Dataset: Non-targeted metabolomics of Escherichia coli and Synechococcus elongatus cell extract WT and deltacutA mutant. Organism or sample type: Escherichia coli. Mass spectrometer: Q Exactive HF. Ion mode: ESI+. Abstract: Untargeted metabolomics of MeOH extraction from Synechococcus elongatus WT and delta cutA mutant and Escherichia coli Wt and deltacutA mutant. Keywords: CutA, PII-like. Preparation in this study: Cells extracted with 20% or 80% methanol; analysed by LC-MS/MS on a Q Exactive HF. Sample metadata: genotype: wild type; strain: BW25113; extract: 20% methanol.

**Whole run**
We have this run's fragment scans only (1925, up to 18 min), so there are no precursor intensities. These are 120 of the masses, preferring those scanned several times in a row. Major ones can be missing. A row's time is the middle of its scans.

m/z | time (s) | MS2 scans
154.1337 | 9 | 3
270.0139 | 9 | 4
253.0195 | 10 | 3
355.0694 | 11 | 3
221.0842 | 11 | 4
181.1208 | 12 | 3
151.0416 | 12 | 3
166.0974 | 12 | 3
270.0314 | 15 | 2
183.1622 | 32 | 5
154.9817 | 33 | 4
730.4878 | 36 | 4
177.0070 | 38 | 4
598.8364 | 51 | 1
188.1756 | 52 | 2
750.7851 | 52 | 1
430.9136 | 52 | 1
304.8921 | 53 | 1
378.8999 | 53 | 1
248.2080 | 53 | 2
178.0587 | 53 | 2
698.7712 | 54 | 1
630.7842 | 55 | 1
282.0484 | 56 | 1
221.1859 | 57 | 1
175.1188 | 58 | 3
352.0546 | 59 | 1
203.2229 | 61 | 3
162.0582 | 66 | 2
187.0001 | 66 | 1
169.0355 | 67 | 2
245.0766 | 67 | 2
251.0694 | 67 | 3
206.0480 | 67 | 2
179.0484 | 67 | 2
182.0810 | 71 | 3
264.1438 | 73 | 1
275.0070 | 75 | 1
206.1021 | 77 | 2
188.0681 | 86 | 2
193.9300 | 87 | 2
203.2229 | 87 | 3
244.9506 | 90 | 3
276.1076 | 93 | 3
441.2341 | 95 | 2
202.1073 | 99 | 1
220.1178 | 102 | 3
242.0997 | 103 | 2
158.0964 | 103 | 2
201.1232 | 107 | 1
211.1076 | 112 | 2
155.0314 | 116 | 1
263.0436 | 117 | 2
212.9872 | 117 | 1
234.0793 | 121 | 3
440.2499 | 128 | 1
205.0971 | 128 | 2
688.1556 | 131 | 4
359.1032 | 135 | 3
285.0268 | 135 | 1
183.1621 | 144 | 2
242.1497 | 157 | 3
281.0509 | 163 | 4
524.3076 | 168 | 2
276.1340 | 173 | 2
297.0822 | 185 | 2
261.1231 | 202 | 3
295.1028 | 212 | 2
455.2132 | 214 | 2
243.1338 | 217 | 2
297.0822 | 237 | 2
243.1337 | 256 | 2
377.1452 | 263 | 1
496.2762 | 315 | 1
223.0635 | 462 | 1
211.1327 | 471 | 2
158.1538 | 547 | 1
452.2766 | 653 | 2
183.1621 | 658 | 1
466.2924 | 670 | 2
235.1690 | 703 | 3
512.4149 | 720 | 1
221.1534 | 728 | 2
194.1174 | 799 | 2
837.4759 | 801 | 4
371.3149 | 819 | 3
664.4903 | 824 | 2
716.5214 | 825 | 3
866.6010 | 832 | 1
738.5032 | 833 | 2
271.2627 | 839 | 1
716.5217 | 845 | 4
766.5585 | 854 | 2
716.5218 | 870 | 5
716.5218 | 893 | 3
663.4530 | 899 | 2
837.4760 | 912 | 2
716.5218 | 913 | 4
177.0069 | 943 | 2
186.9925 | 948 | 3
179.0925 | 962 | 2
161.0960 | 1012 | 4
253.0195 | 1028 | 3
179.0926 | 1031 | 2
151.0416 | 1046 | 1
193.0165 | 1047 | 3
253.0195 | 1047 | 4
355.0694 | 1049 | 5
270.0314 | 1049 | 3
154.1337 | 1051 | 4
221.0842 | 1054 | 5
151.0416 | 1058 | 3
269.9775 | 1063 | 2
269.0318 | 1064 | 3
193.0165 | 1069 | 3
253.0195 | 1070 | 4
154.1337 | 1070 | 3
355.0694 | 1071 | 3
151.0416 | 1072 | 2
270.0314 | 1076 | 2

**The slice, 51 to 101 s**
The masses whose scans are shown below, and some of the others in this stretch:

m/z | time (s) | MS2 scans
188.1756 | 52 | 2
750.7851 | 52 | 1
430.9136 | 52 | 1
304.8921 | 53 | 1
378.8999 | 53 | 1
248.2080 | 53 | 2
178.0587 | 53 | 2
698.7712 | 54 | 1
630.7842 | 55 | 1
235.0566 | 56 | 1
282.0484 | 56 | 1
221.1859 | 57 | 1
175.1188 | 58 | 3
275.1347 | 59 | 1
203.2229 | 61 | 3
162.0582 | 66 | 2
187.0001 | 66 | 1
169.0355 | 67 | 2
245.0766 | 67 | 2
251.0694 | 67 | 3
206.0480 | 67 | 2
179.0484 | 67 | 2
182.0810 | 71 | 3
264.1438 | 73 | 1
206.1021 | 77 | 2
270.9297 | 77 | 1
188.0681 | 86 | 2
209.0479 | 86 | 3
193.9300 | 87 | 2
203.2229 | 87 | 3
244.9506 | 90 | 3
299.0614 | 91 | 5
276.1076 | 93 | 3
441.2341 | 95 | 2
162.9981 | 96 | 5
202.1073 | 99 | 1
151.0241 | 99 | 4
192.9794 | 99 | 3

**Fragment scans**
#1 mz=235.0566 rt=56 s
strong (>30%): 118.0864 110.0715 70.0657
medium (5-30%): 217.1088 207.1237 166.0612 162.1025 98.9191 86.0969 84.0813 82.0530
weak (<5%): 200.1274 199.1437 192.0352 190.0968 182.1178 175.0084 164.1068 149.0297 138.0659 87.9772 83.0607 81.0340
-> Formula: undetermined. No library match.

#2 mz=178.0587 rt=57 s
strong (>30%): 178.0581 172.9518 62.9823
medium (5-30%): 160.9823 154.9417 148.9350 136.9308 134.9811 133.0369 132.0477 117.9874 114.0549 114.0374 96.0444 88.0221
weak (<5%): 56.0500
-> Mass differences fit CH3NO to 133.0369. Ion formula C6H9N3NaO2+; adduct and structure open. This scan alone may not settle the call. Some main peaks are unassigned, so the spectrum may be mixed.

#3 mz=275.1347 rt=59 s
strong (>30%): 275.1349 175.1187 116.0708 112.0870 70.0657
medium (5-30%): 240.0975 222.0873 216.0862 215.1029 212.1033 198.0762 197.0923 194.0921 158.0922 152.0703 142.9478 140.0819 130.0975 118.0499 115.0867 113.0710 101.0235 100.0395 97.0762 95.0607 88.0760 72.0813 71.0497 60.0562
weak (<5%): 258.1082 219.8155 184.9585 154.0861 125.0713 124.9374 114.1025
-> Mass differences fit H2O + NH3 to 240.0975. Peaks explained: 175.1187 C6H15N4O2+, 70.0657 C4H8N+. Tentatively 5-carbamimidamido-2-(3-carboxypropanoylamino)pentanoic acid, NC(N)=NCCCC(NC(=O)CCC(=O)O)C(=O)O or a related isomer (C10H18N4O5, [M+H]+). Likely class: Carboxylic acids and derivatives.
Chance of each structure for C10H18N4O5 [M+H]+: 5-carbamimidamido-2-(3-carboxypropanoylamino)pentanoic acid, NC(N)=NCCCC(NC(=O)CCC(=O)O)C(=O)O (12%); other (88%)

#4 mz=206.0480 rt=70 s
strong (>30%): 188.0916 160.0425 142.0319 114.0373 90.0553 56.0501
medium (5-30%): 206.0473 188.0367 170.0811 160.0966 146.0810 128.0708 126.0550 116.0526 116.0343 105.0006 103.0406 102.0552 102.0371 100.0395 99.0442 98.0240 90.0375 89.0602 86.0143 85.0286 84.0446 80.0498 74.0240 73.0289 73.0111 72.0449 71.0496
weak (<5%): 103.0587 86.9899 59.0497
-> Mass differences fit CH2O2 to 160.0425, CH2O2 + H2O to 142.0319. Best ion formula, uncertain: C7H12NO4S+. This spectrum alone may not be enough to confirm it.
Chance of each structure for C7H11NO4S [M+H]+: CC1(C(=O)O)NC(C(=O)O)CCS1 (in silico) (12%); 1,4-thiazepane-3,5-dicarboxylic acid, O=C(O)C1CCSCC(C(=O)O)N1 (11%); 2-ethyl-1,3-thiazolidine-2,4-dicarboxylic acid, CCC1(C(=O)O)NC(C(=O)O)CS1 (3%); other (74%)

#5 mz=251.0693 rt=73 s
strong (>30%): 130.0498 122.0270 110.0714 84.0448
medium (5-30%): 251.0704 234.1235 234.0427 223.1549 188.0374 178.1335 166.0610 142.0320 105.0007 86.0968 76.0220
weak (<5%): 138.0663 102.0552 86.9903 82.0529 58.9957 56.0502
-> Mass differences fit C5H7NO3 to 122.0270. Fragment formulas: 122.0270 C3H8NO2S+, 84.0448 C4H6NO+. Likely gamma-Glutamylcysteine, NC(CCC(=O)NC(CS)C(=O)O)C(=O)O (C8H14N2O5S, [M+H]+). Likely class: Carboxylic acids and derivatives.
Chance of each structure for C8H14N2O5S [M+H]+: gamma-Glutamylcysteine, NC(CCC(=O)NC(CS)C(=O)O)C(=O)O (78%); other (22%)

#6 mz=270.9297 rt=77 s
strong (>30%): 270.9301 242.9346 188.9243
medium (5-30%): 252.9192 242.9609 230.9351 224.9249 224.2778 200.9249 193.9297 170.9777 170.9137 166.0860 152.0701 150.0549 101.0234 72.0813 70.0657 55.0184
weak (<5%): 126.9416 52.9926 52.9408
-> Reads as inorganic or metal-containing ion.

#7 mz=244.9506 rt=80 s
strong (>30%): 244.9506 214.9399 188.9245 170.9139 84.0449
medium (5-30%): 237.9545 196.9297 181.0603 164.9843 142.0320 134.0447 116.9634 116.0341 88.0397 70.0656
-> Reads as inorganic or metal-containing ion. This scan alone may not settle the call.

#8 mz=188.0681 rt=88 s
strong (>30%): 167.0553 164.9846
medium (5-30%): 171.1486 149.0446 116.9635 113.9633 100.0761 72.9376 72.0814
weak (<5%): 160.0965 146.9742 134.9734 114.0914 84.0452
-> Reads as siloxane background ion.

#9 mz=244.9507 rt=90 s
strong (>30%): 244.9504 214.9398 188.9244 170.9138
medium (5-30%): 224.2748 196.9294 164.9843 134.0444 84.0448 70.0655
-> Reads as inorganic or metal-containing ion.

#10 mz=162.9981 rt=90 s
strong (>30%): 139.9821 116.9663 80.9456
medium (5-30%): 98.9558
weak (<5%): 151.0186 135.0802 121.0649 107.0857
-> Reads as inorganic or metal-containing ion.

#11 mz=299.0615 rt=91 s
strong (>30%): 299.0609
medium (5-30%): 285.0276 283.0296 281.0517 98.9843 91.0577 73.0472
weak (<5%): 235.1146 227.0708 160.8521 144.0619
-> Reads as metal adduct ion.

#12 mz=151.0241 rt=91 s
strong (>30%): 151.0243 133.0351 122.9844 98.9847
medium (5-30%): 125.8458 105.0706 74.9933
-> Reads as inorganic or metal-containing ion. This scan alone may not settle the call.

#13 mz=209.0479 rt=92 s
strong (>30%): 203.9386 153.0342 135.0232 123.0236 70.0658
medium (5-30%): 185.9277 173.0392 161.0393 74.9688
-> Probably not a sample metabolite as such: calcium adduct ion, CaC9H13O3+. This scan alone may not settle the call.

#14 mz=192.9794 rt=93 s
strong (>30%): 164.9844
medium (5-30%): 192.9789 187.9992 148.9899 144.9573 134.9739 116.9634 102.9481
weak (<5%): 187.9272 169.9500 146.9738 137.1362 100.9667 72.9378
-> Reads as inorganic or metal-containing ion.

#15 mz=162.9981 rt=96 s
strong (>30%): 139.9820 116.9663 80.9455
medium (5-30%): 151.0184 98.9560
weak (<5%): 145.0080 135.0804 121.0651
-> Reads as inorganic or metal-containing ion.

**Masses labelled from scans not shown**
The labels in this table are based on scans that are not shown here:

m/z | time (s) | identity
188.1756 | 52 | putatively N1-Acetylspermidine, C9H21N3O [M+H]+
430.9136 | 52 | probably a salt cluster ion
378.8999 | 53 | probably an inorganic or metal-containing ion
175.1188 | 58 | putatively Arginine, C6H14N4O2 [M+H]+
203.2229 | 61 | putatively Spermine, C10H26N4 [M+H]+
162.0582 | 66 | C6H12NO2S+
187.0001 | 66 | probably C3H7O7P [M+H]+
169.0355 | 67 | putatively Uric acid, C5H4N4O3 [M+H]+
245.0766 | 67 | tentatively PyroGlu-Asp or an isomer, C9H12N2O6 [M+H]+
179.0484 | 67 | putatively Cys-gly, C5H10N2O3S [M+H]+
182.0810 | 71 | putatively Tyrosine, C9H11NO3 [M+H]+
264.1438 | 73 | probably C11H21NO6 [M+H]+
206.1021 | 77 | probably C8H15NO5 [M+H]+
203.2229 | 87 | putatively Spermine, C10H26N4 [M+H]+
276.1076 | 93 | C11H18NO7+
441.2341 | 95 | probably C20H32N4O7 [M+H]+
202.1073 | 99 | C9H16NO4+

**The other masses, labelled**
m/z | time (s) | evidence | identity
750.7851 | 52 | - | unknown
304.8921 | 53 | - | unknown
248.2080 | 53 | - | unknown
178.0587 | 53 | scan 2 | probably C6H9N3NaO2+ (the spectrum may be mixed)
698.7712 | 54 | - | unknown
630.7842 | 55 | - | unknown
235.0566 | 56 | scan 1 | unknown
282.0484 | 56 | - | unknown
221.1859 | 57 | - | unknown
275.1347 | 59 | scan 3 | tentatively 5-carbamimidamido-2-(3-carboxypropanoylamino)pentanoic acid or an isomer, C10H18N4O5 [M+H]+
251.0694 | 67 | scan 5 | likely gamma-Glutamylcysteine, C8H14N2O5S [M+H]+
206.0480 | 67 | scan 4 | tentatively C7H12NO4S+
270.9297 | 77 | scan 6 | probably an inorganic or metal-containing ion
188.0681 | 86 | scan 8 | probably a siloxane background ion
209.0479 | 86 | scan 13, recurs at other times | probably a calcium adduct ion (perhaps background, or a peak's tail)
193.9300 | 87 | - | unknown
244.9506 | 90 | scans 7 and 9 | probably an inorganic or metal-containing ion
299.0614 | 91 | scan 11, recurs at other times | probably a metal adduct ion (perhaps background, or a peak's tail)
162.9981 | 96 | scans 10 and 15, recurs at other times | probably an inorganic or metal-containing ion (perhaps background, or a peak's tail)
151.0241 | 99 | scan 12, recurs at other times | probably an inorganic or metal-containing ion (perhaps background, or a peak's tail)
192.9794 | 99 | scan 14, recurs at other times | probably an inorganic or metal-containing ion (perhaps background, or a peak's tail)